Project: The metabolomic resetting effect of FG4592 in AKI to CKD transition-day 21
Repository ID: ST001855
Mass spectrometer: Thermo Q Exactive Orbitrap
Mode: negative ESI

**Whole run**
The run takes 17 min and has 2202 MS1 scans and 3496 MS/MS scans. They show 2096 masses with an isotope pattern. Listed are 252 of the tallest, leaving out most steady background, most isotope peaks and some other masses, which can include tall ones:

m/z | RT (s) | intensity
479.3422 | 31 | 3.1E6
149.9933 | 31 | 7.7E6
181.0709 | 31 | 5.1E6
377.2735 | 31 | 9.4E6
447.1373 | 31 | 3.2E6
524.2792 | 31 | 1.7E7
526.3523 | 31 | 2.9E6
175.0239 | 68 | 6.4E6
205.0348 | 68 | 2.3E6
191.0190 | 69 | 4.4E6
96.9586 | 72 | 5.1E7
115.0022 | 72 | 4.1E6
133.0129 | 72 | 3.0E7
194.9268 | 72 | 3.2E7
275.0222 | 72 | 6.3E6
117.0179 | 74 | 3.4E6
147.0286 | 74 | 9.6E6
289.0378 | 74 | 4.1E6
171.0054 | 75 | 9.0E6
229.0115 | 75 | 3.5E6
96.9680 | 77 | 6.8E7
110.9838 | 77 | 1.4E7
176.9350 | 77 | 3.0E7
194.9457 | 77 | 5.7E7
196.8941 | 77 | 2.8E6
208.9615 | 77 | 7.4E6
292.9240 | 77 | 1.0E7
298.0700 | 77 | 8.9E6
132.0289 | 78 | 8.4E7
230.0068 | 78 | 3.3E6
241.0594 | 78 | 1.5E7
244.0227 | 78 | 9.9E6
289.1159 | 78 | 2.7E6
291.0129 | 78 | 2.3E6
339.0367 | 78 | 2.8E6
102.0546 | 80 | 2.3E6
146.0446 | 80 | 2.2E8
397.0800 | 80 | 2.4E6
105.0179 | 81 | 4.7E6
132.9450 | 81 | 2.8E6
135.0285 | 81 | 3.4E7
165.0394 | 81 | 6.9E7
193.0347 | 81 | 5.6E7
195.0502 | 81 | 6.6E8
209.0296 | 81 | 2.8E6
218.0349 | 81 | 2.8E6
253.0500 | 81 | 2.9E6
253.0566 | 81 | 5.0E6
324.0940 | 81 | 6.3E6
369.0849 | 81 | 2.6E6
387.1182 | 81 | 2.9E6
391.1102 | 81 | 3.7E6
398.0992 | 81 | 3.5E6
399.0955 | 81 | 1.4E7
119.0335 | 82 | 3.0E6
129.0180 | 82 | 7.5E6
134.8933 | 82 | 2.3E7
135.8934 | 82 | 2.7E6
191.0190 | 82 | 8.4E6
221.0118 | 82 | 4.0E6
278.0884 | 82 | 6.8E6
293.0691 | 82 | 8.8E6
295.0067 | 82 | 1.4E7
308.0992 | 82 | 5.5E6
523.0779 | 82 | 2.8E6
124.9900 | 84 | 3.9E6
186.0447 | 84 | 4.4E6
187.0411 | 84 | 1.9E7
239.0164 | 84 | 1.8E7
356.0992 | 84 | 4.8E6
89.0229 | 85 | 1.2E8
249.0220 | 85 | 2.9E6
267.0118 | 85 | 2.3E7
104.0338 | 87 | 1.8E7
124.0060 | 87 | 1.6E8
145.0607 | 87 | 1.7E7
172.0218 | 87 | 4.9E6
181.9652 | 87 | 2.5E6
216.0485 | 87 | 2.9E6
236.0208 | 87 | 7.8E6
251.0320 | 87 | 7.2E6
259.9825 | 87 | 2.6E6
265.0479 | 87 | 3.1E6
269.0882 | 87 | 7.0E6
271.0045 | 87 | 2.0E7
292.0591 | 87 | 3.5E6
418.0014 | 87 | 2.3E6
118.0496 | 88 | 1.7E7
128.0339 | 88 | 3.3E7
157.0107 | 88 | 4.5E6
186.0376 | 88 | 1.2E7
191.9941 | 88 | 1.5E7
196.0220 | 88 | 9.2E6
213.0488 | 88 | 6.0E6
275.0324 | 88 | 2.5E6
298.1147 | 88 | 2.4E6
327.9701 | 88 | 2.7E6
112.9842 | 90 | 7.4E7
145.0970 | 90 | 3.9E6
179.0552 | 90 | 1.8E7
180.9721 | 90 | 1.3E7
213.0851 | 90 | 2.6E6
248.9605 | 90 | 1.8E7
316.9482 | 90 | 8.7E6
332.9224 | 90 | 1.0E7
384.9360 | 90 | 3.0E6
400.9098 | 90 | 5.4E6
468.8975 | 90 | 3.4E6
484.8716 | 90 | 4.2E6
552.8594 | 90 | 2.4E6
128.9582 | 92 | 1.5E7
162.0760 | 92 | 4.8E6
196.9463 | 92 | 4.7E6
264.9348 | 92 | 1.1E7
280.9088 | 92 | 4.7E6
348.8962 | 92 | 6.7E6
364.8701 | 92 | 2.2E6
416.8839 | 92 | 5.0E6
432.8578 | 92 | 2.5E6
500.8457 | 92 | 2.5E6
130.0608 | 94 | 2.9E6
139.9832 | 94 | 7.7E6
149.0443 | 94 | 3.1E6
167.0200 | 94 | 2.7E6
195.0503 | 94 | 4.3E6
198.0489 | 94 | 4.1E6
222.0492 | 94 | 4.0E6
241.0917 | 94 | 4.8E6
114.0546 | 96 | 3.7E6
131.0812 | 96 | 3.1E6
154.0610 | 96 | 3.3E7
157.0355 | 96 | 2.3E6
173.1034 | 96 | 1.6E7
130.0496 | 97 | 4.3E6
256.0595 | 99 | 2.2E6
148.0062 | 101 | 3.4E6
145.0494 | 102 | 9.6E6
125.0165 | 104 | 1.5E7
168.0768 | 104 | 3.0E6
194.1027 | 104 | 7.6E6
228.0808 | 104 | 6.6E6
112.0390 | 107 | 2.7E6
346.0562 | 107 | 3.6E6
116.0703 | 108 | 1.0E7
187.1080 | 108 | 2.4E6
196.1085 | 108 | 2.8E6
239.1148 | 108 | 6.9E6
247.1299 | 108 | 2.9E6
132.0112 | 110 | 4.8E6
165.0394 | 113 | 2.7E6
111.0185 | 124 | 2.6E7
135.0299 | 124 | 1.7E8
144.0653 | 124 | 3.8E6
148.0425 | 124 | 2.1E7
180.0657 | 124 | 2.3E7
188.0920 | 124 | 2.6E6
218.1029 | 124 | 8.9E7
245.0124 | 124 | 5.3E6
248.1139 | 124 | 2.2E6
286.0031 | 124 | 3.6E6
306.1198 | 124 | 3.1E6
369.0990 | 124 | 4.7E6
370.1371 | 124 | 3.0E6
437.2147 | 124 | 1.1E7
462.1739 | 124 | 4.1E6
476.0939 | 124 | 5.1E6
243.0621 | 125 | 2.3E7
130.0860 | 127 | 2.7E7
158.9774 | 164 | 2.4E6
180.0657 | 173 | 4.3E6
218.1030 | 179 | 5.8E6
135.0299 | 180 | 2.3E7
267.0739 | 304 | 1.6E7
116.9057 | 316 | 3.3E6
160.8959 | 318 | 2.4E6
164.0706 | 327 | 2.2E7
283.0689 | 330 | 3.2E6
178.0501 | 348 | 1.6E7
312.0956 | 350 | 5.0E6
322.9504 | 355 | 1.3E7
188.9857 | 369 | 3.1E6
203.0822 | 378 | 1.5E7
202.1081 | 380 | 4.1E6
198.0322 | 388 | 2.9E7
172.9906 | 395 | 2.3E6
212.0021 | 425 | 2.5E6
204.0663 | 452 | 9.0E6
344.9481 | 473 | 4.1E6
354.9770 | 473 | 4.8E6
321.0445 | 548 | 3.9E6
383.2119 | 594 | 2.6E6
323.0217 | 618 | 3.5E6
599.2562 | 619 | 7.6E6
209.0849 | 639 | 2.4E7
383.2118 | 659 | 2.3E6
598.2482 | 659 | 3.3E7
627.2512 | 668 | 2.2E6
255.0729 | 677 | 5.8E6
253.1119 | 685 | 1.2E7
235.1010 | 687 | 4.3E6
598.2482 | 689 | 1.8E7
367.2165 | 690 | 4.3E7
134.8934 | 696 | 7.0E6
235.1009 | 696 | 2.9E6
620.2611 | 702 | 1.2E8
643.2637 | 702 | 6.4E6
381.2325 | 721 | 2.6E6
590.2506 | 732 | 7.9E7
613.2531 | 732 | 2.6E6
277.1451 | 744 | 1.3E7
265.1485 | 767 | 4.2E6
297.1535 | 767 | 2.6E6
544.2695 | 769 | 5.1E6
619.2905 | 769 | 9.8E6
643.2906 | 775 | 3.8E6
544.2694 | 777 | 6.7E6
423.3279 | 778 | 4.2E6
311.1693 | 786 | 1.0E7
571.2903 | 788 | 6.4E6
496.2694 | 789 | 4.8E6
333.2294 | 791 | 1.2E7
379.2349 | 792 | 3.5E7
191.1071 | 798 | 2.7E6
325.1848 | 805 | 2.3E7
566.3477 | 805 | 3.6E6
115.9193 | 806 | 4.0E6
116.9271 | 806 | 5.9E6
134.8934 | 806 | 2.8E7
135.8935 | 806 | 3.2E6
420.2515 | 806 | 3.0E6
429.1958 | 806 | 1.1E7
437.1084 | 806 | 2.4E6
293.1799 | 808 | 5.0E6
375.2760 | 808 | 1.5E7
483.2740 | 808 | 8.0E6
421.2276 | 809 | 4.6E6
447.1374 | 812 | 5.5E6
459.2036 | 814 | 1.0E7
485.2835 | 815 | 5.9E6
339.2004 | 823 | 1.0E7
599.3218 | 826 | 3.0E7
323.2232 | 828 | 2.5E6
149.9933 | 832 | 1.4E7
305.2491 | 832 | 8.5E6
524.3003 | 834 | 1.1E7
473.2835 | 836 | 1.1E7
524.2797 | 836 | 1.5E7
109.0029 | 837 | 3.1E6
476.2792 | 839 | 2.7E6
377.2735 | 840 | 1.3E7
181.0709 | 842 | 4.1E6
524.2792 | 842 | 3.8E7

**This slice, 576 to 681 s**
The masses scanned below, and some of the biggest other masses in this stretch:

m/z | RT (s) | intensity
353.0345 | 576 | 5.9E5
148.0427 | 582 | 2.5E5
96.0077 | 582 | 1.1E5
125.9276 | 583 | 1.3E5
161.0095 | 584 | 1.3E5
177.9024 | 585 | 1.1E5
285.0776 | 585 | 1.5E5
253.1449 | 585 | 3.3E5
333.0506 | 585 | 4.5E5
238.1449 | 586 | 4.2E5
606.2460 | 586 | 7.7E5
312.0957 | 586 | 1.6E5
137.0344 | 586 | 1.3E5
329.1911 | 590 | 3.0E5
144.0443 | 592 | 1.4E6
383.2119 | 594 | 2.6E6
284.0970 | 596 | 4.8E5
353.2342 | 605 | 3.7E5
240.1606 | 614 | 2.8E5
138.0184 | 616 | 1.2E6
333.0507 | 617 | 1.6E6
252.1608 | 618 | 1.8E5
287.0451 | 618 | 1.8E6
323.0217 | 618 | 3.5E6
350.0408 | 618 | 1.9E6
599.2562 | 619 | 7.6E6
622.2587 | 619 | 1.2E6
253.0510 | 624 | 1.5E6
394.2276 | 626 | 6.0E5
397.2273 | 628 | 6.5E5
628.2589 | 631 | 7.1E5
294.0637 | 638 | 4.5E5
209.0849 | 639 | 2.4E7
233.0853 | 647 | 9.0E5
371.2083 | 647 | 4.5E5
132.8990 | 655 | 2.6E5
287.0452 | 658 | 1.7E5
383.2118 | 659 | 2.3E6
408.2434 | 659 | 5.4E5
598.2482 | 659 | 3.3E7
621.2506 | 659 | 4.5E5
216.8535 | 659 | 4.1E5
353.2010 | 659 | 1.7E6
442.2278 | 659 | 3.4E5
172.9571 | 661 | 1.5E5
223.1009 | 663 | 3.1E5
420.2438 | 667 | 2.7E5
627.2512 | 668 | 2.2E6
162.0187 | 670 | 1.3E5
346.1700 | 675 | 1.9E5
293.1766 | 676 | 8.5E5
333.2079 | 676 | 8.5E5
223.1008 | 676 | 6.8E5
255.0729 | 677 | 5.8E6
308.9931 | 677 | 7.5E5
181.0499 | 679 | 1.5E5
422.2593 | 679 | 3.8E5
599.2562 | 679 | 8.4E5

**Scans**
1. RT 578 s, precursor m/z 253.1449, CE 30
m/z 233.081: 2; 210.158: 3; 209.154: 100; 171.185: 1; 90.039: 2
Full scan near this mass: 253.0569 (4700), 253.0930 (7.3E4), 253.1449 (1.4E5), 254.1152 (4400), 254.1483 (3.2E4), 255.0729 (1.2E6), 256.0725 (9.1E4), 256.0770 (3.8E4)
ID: C14H21O4-; most likely C14H22O4 as [M-H]-. No structure assigned. Confidence 0.89.
Peak assignments: 209.154 C13H21O2-
Possible structures for C14H22O4 [M-H]- (probability): C=C1C(=O)OC(CCCCCCCC)C1C(=O)O: 14%; none of these: 86%

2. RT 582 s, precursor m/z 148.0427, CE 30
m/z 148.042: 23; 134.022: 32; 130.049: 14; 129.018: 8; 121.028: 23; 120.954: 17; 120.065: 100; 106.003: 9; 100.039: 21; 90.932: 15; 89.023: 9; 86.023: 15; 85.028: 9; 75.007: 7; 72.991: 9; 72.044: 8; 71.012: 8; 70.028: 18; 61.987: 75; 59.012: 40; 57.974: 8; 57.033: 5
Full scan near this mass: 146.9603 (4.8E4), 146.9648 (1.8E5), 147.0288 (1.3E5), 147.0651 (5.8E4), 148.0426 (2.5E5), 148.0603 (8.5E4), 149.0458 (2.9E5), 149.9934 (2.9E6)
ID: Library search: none. No formula scored well. Mass differences fit CH4S to 100.039. Fragments with one fitting formula: 86.023 C3H4NO2-, 72.044 C3H6NO-, 71.012 C3H3O2-, 70.028 C3H4NO-, 59.012 C2H3O2-, 57.033 C3H5O-.

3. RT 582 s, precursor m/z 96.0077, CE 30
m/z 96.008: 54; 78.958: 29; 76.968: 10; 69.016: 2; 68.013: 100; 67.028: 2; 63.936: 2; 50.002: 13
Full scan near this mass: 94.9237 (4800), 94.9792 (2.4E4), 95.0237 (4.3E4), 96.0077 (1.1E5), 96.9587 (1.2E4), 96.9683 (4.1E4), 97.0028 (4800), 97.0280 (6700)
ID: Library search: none. No formula scored well. Mass differences fit CO to 68.013, CH2O2 to 50.002. Fragments with one fitting formula: 68.013 C3H2NO-.

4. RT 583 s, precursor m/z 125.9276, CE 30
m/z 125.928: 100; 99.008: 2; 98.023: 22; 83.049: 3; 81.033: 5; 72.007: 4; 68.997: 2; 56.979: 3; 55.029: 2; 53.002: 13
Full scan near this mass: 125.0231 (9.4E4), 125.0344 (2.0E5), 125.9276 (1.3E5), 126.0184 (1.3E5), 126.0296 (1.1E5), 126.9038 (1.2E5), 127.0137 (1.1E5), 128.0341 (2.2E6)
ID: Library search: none. No formula scored well. The spectrum may be mixed.

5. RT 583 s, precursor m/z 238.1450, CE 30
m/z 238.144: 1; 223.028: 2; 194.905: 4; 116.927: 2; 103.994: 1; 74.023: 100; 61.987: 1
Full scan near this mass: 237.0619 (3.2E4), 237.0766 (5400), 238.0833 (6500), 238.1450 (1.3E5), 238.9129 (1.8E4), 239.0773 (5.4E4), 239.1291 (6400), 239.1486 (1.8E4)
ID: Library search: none. Candidate ion formulas, none certain: C13H20NO3-, score 0.73; C10H24NO3S-, score 0.27. The first would be C13H21NO3 as [M-H]-. Fragments with one fitting formula: 74.023 C2H4NO2-. Often a marker: 74.023 (glycinate); isomers are possible.

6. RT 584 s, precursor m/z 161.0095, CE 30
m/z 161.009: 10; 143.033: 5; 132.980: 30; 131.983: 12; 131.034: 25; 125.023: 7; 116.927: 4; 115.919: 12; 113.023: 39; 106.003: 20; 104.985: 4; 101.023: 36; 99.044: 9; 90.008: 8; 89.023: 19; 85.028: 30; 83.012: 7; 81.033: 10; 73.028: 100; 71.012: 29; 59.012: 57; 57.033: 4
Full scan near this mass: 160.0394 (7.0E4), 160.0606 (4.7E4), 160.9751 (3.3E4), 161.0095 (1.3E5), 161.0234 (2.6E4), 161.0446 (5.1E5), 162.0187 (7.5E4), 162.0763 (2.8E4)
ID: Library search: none. Candidate ion formulas, none certain: C5H5O6-, score 0.65. Assuming C5H5O6-: assigned product ions: 89.023 C3H5O3-, 83.012 C4H3O2-, 73.028 C3H5O2-, 71.012 C3H3O2-, 59.012 C2H3O2-. The spectrum may be mixed.

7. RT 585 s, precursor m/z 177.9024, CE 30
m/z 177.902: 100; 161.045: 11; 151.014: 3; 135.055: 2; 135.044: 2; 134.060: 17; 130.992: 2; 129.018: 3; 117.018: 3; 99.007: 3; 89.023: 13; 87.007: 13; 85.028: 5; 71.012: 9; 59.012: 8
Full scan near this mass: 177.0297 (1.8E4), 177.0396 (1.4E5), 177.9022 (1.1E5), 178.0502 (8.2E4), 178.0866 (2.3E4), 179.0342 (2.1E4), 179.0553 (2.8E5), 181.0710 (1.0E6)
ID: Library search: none. No formula scored well. The spectrum may be mixed.

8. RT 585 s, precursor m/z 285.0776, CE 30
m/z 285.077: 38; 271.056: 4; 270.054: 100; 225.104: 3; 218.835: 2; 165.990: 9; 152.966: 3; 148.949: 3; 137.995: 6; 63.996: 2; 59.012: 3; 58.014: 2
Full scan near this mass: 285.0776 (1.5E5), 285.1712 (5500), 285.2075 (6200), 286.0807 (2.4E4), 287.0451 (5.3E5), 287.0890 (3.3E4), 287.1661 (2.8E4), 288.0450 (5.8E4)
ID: Reads as iron adduct ion (FeC13H20NONa-). Confidence 0.64.

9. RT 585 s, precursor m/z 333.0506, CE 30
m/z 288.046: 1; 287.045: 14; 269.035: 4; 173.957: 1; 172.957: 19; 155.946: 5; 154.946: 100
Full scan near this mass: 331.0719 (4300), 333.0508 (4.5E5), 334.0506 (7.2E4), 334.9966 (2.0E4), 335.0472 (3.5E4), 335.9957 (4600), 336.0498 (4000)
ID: Likely inorganic or metal-containing ion. Confidence 0.80.

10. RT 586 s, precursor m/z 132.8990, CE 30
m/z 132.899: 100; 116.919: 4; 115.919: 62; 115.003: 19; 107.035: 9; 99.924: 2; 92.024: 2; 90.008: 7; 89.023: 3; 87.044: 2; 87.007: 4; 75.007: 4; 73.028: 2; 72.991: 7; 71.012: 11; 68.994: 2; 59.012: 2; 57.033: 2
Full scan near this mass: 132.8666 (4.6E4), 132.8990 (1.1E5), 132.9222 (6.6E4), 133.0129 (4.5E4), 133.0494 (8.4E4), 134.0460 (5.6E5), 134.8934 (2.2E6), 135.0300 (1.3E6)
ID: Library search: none. No formula scored well. The spectrum may be mixed.

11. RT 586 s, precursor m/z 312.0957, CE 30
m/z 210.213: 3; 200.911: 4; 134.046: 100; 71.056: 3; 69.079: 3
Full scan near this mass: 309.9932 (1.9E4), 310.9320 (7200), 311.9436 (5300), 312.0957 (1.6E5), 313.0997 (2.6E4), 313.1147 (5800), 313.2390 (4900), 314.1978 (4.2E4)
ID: Best ion formula, uncertain: C11H14N5O6-. Confidence 0.51.

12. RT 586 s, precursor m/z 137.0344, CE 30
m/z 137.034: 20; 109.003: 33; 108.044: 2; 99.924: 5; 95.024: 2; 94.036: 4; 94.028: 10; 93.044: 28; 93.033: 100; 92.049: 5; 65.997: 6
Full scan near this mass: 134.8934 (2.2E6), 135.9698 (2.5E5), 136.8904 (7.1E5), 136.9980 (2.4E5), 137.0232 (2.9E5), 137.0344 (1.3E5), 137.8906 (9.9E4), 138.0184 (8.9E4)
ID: Best ion formula, uncertain: C6H5N2O2-. The spectrum may be mixed.

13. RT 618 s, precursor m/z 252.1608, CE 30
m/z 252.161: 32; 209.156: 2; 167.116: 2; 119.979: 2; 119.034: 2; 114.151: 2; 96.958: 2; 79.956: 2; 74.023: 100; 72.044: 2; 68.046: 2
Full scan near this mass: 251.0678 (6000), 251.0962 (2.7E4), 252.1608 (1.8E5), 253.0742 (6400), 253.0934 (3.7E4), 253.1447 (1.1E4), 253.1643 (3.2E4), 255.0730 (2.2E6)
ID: A weak lead: FA 12:2 amide of glycine, C14H23NO3, [M-H]-. Confidence 0.63.
Peak assignments: 74.023 C2H4NO2-; 252.161 C14H22NO3- precursor

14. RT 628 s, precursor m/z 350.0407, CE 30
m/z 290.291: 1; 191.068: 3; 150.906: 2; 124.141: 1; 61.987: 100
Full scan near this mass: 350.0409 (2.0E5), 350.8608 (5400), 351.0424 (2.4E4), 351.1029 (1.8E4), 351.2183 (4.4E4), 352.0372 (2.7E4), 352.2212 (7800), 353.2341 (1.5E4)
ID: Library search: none. Candidate ion formulas, none certain: C15H13NO7P-, score 0.12.

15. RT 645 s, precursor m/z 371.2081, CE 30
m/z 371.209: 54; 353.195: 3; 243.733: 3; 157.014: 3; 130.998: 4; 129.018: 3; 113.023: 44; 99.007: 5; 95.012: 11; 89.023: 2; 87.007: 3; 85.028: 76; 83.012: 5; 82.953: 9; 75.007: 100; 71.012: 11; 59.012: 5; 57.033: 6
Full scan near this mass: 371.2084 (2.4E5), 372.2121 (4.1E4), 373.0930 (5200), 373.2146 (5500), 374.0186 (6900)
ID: C19H31O7-; most likely C19H32O7 as [M-H]-. No structure assigned. Confidence 0.99.
Peak assignments: 57.033 C3H5O-; 59.012 C2H3O2-; 71.012 C3H3O2-; 75.007 C2H3O3-; 83.012 C4H3O2-; 85.028 C4H5O2-; 95.012 C5H3O2-; 99.007 C4H3O3-; 113.023 C5H5O3-

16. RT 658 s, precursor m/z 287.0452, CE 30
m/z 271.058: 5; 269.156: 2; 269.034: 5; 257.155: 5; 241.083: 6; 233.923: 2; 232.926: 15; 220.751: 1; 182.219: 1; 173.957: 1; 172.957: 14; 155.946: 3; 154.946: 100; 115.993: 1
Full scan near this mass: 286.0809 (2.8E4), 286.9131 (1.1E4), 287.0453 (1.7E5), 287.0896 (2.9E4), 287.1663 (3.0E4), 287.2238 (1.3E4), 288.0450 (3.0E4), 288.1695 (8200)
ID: Likely inorganic or metal-containing ion. Confidence 0.80.

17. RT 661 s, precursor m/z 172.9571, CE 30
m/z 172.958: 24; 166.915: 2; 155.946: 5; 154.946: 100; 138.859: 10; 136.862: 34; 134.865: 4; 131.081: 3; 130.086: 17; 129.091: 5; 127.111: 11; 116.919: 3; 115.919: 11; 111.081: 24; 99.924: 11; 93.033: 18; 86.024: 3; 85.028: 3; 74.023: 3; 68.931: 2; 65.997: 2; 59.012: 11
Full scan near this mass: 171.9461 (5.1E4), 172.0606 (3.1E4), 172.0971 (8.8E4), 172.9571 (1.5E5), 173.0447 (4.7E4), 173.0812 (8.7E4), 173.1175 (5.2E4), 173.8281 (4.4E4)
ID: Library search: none. No formula scored well. Mass differences fit H2O to 154.946. The spectrum may be mixed.

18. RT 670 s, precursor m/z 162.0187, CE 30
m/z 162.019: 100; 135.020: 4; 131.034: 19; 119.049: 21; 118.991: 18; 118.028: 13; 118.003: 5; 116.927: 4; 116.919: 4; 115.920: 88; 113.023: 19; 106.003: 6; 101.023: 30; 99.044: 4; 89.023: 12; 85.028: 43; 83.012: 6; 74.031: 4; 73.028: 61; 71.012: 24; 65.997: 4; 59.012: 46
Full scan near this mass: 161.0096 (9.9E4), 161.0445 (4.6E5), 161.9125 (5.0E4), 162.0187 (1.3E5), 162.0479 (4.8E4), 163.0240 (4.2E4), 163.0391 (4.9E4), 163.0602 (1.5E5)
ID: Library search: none. No formula scored well. The spectrum may be mixed.

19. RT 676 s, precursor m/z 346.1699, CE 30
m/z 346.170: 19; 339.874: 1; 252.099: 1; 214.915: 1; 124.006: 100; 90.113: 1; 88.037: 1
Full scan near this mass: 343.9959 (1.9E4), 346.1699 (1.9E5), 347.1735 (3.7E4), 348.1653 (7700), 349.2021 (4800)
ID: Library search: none. Candidate ion formulas, none certain: C16H28NO5S-, score 0.11.

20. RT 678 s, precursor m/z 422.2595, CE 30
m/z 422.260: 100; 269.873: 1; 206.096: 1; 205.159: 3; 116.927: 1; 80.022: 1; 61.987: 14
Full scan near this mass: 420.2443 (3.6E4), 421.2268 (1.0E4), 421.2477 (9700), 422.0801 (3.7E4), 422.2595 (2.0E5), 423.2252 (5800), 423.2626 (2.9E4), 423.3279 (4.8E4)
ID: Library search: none. No formula scored well.

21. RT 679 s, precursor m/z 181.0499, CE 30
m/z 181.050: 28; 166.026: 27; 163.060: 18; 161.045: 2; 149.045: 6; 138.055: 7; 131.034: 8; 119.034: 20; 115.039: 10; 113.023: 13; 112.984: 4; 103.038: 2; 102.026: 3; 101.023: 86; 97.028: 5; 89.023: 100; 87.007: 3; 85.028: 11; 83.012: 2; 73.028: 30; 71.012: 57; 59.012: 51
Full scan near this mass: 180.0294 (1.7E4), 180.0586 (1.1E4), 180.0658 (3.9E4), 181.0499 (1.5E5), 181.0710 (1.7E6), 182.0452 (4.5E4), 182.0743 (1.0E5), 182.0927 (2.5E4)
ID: The ion is C9H9O4-. Confidence 1.00.
Peak assignments: 59.012 C2H3O2-; 71.012 C3H3O2-; 73.028 C3H5O2-; 85.028 C4H5O2-; 89.023 C3H5O3-; 97.028 C5H5O2-; 101.023 C4H5O3-; 113.023 C5H5O3-; 115.039 C5H7O3-; 131.034 C5H7O4-; 181.050 C9H9O4- precursor

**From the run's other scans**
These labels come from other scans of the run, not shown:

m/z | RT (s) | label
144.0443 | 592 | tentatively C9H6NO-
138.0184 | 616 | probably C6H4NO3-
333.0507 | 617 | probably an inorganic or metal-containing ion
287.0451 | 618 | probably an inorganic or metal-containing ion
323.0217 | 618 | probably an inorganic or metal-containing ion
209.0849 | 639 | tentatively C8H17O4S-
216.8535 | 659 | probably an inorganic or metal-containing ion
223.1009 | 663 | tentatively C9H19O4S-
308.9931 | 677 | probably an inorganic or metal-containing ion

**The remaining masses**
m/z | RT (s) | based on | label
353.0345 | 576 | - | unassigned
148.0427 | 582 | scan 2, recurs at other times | unassigned (perhaps background, or a peak's tail)
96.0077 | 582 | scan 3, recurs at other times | unassigned (perhaps background, or a peak's tail)
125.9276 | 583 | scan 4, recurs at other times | unassigned (perhaps background, or a peak's tail)
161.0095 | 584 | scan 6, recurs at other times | unassigned (perhaps background, or a peak's tail)
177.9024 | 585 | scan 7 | unassigned
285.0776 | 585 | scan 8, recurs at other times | probably an iron adduct ion (perhaps background, or a peak's tail)
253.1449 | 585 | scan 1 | probably C14H22O4 [M-H]-
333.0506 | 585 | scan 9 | probably an inorganic or metal-containing ion
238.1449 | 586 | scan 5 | unassigned
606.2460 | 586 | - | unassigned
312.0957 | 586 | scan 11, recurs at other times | tentatively C11H14N5O6- (perhaps background, or a peak's tail)
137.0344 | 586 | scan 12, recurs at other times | tentatively C6H5N2O2- (the spectrum may be mixed) (perhaps background, or a peak's tail)
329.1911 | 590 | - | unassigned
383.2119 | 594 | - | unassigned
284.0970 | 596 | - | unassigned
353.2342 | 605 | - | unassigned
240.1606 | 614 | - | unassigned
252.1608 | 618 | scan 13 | tentatively FA 12:2 amide of glycine, C14H23NO3 [M-H]-
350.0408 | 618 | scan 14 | unassigned
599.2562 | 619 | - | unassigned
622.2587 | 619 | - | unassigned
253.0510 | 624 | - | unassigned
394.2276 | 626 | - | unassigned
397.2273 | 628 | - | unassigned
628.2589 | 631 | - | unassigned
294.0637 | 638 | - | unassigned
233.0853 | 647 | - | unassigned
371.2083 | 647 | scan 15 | probably C19H32O7 [M-H]-
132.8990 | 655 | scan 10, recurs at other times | unassigned (perhaps background, or a peak's tail)
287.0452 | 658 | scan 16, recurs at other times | probably an inorganic or metal-containing ion (perhaps background, or a peak's tail)
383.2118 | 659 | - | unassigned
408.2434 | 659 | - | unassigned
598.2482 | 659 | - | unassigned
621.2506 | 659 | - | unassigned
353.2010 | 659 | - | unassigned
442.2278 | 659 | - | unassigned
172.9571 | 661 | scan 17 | unassigned
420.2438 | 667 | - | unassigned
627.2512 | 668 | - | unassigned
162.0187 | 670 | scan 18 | unassigned
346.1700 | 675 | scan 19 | unassigned
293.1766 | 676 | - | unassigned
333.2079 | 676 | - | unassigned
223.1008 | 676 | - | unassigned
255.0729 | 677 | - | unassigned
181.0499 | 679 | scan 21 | C9H9O4-
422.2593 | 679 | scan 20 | unassigned
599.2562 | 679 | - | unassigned